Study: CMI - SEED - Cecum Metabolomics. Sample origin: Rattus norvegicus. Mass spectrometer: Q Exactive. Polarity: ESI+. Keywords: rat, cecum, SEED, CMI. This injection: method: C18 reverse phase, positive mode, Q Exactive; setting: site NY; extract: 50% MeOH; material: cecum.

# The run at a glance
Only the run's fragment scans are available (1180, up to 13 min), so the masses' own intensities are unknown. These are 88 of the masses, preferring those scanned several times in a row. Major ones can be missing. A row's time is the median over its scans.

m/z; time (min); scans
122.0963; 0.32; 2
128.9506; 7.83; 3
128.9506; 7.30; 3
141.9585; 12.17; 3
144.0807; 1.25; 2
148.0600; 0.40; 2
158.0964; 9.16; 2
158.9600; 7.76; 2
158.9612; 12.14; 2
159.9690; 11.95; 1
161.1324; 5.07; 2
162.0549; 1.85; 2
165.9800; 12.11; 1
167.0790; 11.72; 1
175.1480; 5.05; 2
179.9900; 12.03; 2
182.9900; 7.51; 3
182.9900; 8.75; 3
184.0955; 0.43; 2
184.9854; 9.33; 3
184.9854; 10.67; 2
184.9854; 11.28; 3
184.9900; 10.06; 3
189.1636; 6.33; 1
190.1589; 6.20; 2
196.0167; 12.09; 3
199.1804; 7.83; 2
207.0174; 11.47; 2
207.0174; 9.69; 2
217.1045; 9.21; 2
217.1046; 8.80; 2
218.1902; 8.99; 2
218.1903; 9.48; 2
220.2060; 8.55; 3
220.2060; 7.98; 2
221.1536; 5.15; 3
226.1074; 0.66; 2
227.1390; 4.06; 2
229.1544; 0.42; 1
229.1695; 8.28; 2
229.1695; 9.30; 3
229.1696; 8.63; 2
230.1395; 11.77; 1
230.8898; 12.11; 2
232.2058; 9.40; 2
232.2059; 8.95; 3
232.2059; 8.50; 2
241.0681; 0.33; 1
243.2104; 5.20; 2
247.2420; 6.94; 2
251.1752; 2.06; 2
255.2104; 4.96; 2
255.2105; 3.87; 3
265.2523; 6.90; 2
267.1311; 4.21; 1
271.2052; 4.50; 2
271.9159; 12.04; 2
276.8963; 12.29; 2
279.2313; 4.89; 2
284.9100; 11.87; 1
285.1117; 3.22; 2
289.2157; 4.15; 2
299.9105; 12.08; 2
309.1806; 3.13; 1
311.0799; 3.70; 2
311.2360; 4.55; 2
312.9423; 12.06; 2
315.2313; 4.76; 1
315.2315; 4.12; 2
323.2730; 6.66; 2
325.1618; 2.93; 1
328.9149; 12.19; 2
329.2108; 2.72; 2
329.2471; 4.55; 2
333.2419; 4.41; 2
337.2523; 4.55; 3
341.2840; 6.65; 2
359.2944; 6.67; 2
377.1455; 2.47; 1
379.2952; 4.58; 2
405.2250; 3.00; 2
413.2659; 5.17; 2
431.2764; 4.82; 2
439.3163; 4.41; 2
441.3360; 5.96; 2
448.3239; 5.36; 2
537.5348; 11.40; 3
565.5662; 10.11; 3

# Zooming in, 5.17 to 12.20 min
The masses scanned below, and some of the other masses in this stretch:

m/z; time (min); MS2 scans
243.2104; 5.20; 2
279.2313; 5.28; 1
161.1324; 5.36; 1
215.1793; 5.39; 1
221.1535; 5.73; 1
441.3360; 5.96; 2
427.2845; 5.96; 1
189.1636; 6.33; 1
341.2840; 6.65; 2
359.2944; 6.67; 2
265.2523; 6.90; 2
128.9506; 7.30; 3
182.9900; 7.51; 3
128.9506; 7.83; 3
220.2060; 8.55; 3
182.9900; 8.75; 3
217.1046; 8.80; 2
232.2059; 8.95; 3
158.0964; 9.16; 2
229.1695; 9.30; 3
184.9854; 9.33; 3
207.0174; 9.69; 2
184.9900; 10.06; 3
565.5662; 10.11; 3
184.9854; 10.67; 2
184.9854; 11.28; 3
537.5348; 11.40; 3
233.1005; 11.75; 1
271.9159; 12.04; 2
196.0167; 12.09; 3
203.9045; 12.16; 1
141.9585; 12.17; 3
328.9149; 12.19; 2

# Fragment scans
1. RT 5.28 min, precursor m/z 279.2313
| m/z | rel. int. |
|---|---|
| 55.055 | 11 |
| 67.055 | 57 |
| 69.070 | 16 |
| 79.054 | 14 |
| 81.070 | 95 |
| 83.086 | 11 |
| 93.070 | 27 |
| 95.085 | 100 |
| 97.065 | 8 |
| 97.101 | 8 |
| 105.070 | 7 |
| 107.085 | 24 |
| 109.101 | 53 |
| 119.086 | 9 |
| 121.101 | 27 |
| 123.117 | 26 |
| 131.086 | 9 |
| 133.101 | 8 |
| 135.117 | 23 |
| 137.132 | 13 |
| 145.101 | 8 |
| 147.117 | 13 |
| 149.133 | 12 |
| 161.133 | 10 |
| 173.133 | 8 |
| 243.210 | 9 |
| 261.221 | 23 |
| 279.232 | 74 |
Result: Ion formula C18H31O2+; adduct and structure open.
Peak formulas, by exact mass:
55.055 C4H7+
67.055 C5H7+
69.070 C5H9+
79.054 C6H7+
81.070 C6H9+
83.086 C6H11+
93.070 C7H9+
95.085 C7H11+
97.065 C6H9O+
97.101 C7H13+
105.070 C8H9+
107.085 C8H11+
109.101 C8H13+
119.086 C9H11+
121.101 C9H13+
123.117 C9H15+
131.086 C10H11+
133.101 C10H13+
135.117 C10H15+
137.132 C10H17+
145.101 C11H13+
147.117 C11H15+
149.133 C11H17+
161.133 C12H17+
243.210 C18H27+ (2 H2O lost)
261.221 C18H29O+ (H2O lost)
279.232 precursor

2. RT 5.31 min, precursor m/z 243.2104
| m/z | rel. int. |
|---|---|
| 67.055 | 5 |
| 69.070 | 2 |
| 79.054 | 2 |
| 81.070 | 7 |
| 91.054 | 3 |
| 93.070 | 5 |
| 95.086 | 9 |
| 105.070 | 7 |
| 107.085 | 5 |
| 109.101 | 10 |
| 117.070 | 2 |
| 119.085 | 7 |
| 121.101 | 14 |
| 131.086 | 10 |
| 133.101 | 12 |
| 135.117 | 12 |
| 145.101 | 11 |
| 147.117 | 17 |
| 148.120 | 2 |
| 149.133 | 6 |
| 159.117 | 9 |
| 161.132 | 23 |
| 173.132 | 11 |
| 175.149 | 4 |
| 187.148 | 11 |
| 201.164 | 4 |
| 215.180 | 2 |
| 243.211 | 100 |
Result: Ion formula C18H27+; adduct and structure open.
Peak formulas, by exact mass:
67.055 C5H7+
69.070 C5H9+
79.054 C6H7+
81.070 C6H9+
91.054 C7H7+
93.070 C7H9+
95.086 C7H11+
105.070 C8H9+
107.085 C8H11+
109.101 C8H13+
117.070 C9H9+
119.085 C9H11+
121.101 C9H13+
131.086 C10H11+
133.101 C10H13+
135.117 C10H15+
145.101 C11H13+ (C7H14 lost)
147.117 C11H15+ (C7H12 lost)
149.133 C11H17+ (C7H10 lost)
159.117 C12H15+ (C6H12 lost)
161.132 C12H17+ (C6H10 lost)
173.132 C13H17+ (C5H10 lost)
175.149 C13H19+ (C5H8 lost)
187.148 C14H19+ (C4H8 lost)
201.164 C15H21+ (C3H6 lost)
215.180 C16H23+ (C2H4 lost)
243.211 precursor

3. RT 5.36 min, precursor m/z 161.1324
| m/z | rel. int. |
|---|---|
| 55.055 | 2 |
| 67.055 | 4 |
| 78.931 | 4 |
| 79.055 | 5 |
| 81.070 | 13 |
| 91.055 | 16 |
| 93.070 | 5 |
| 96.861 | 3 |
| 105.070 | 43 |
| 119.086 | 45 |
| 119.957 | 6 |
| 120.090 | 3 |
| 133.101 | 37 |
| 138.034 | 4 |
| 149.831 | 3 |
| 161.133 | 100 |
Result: Ion formula C12H17+; adduct and structure open.
Peak formulas, by exact mass:
55.055 C4H7+
67.055 C5H7+ (C7H10 lost)
79.055 C6H7+ (C6H10 lost)
81.070 C6H9+ (C6H8 lost)
91.055 C7H7+ (C5H10 lost)
93.070 C7H9+ (C5H8 lost)
105.070 C8H9+ (C4H8 lost)
119.086 C9H11+ (C3H6 lost)
133.101 C10H13+ (C2H4 lost)
161.133 precursor

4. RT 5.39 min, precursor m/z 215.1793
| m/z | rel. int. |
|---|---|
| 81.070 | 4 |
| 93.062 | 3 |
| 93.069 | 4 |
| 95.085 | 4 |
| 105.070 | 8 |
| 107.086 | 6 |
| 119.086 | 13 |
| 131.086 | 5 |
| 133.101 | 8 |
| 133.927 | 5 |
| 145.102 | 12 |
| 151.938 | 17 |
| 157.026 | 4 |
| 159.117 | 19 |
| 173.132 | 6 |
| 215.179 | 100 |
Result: Ion formula C16H23+; adduct and structure open.
Peak formulas, by exact mass:
81.070 C6H9+
93.069 C7H9+
95.085 C7H11+
105.070 C8H9+
107.086 C8H11+
119.086 C9H11+ (C7H12 lost)
131.086 C10H11+ (C6H12 lost)
133.101 C10H13+ (C6H10 lost)
145.102 C11H13+ (C5H10 lost)
159.117 C12H15+ (C4H8 lost)
173.132 C13H17+ (C3H6 lost)
215.179 precursor

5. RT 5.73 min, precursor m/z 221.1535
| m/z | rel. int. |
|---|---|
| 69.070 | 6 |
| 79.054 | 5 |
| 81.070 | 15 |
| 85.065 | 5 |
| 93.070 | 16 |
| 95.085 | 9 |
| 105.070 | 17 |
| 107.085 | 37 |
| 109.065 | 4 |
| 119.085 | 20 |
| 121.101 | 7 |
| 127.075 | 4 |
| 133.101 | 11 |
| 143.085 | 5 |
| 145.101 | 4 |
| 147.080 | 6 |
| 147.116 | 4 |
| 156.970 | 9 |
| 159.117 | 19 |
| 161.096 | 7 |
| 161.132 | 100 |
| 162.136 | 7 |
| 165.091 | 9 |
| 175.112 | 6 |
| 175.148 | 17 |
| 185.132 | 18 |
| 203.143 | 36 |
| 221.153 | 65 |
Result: Ion formula C14H21O2+; adduct and structure open.
Peak formulas, by exact mass:
69.070 C5H9+
79.054 C6H7+
81.070 C6H9+
85.065 C5H9O+
93.070 C7H9+
95.085 C7H11+
105.070 C8H9+
107.085 C8H11+
119.085 C9H11+
121.101 C9H13+
133.101 C10H13+ (C4H8O2 lost)
143.085 C11H11+
147.080 C10H11O+ (C4H10O lost)
159.117 C12H15+ (C2H6O2 lost)
161.096 C11H13O+ (C3H8O lost)
161.132 C12H17+ (C2H4O2 lost)
165.091 C10H13O2+ (C4H8 lost)
175.112 C12H15O+ (C2H6O lost)
175.148 C13H19+ (CH2O2 lost)
185.132 C14H17+ (2 H2O lost)
203.143 C14H19O+ (H2O lost)
221.153 precursor

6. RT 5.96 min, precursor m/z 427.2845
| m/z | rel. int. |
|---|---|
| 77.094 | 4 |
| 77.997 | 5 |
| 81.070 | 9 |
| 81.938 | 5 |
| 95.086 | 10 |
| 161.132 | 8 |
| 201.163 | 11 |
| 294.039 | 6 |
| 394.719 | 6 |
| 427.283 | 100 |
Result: Ion formula probably C27H39O4+. A better scan would help confirm this.
Peak formulas, by exact mass:
81.070 C6H9+
95.086 C7H11+
161.132 C12H17+
201.163 C15H21+
427.283 precursor

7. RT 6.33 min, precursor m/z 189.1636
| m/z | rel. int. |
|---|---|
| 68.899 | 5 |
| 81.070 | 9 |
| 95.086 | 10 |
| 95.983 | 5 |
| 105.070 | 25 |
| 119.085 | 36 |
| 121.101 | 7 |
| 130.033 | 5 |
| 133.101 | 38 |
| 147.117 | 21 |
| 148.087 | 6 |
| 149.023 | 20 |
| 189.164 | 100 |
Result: Ion formula C14H21+; adduct and structure open.
Peak formulas, by exact mass:
81.070 C6H9+
95.086 C7H11+ (C7H10 lost)
105.070 C8H9+ (C6H12 lost)
119.085 C9H11+ (C5H10 lost)
121.101 C9H13+ (C5H8 lost)
133.101 C10H13+ (C4H8 lost)
147.117 C11H15+ (C3H6 lost)
189.164 precursor

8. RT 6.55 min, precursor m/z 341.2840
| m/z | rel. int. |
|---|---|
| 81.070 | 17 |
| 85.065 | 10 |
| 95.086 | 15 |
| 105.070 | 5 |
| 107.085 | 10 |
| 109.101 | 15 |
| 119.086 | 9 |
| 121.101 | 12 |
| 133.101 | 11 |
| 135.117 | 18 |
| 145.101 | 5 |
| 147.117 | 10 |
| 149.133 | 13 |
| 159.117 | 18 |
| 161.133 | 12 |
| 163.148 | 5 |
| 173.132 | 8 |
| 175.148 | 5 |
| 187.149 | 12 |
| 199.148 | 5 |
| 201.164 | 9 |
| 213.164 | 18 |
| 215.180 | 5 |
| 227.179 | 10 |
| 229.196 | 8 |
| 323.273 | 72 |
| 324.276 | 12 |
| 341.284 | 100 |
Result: Ion formula C24H37O+; adduct and structure open.
Chance of each structure:
CC(CCC=O)C1CCC2C3CCC4CC(O)CCC4(C)C3=CCC12C as [M+H-H2O]+ (0.04)
CC(=O)CCCC1CCC2C3CC=C4CC(O)CCC4(C)C3CCC12C as [M+H-H2O]+ (0.03)
Lithocholic acid, CC(CCC(=O)O)C1CCC2C3CCC4CC(O)CCC4(C)C3CCC12C as [M+H-2H2O]+ (0.03)
something else (0.90)
Peak formulas, by exact mass:
81.070 C6H9+
85.065 C5H9O+
95.086 C7H11+
105.070 C8H9+
107.085 C8H11+
109.101 C8H13+
119.086 C9H11+
121.101 C9H13+
133.101 C10H13+
135.117 C10H15+
145.101 C11H13+
147.117 C11H15+
149.133 C11H17+
159.117 C12H15+
161.133 C12H17+
163.148 C12H19+
173.132 C13H17+
175.148 C13H19+
187.149 C14H19+
199.148 C15H19+
201.164 C15H21+
213.164 C16H21+
227.179 C17H23+
229.196 C17H25+
323.273 C24H35+ (H2O lost)
341.284 precursor

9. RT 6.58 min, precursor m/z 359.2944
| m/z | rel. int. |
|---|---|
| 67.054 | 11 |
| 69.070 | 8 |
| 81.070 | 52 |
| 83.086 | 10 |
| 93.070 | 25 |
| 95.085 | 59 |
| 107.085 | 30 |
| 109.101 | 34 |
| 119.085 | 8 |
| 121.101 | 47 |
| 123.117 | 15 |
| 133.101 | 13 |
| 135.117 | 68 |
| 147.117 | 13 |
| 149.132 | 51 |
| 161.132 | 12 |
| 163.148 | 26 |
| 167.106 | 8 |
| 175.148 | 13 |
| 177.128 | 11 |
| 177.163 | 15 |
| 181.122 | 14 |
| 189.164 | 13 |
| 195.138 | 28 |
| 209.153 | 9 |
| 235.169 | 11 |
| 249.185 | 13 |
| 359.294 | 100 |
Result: Lithocholic acid, C24H40O3, [M+H-H2O]+, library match (level 2). SMILES CC(CCC(=O)O)C1CCC2C3CCC4CC(O)CCC4(C)C3CCC12C.
Peak formulas, by exact mass:
67.054 C5H7+
69.070 C5H9+
81.070 C6H9+
83.086 C6H11+
93.070 C7H9+
95.085 C7H11+
107.085 C8H11+
109.101 C8H13+
119.085 C9H11+
121.101 C9H13+
123.117 C9H15+
133.101 C10H13+
135.117 C10H15+
147.117 C11H15+
149.132 C11H17+
161.132 C12H17+
163.148 C12H19+
167.106 C10H15O2+
175.148 C13H19+
177.128 C12H17O+
177.163 C13H21+
181.122 C11H17O2+
189.164 C14H21+
195.138 C12H19O2+
209.153 C13H21O2+
235.169 C15H23O2+
249.185 C16H25O2+
359.294 precursor

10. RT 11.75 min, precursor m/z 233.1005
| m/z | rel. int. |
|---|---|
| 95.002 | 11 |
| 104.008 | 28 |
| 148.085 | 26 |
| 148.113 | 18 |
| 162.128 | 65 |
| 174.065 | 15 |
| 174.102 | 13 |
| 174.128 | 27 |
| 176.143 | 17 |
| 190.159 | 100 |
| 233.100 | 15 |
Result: Ion formula probably C9H14N4NaO2+. This ion alone may not settle the call.

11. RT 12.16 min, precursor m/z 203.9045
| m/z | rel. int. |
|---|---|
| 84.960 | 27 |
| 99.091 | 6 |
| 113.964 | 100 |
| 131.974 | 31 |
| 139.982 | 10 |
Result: Reads as inorganic or metal-containing ion.

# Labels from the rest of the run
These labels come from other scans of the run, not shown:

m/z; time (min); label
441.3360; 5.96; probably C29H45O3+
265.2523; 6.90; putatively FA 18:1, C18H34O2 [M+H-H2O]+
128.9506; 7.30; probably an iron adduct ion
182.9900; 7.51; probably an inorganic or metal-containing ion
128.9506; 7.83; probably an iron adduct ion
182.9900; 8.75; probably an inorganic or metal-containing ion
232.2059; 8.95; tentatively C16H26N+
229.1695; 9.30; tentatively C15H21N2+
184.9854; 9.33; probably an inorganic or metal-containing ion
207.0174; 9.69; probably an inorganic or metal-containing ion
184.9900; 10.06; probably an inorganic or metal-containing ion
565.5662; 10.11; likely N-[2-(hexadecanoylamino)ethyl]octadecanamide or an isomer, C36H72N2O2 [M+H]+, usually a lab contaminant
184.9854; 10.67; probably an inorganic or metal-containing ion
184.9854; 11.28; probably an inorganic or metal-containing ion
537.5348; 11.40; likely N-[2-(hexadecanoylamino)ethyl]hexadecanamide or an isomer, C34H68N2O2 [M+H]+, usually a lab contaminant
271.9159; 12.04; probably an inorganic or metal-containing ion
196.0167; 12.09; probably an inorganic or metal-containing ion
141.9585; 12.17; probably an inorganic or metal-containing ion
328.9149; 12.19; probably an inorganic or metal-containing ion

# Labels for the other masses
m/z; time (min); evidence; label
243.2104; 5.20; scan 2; C18H27+
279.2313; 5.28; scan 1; C18H31O2+
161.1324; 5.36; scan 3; C12H17+
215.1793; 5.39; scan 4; C16H23+
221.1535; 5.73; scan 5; C14H21O2+
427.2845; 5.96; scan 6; tentatively C27H39O4+
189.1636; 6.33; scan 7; C14H21+
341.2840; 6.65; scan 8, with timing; probably [M+H-2H2O]+ of the molecule that gives 359.2944 (putatively Lithocholic acid)
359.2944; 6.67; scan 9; putatively Lithocholic acid, C24H40O3 [M+H-H2O]+
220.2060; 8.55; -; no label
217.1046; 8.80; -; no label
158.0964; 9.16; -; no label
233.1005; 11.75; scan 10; tentatively C9H14N4NaO2+
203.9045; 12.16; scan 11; probably an inorganic or metal-containing ion

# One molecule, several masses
- At 6.67 min, 2 masses probably come from one molecule, putatively Lithocholic acid (C24H40O3): 359.2944 [M+H-H2O]+ and 341.2840 [M+H-2H2O]+.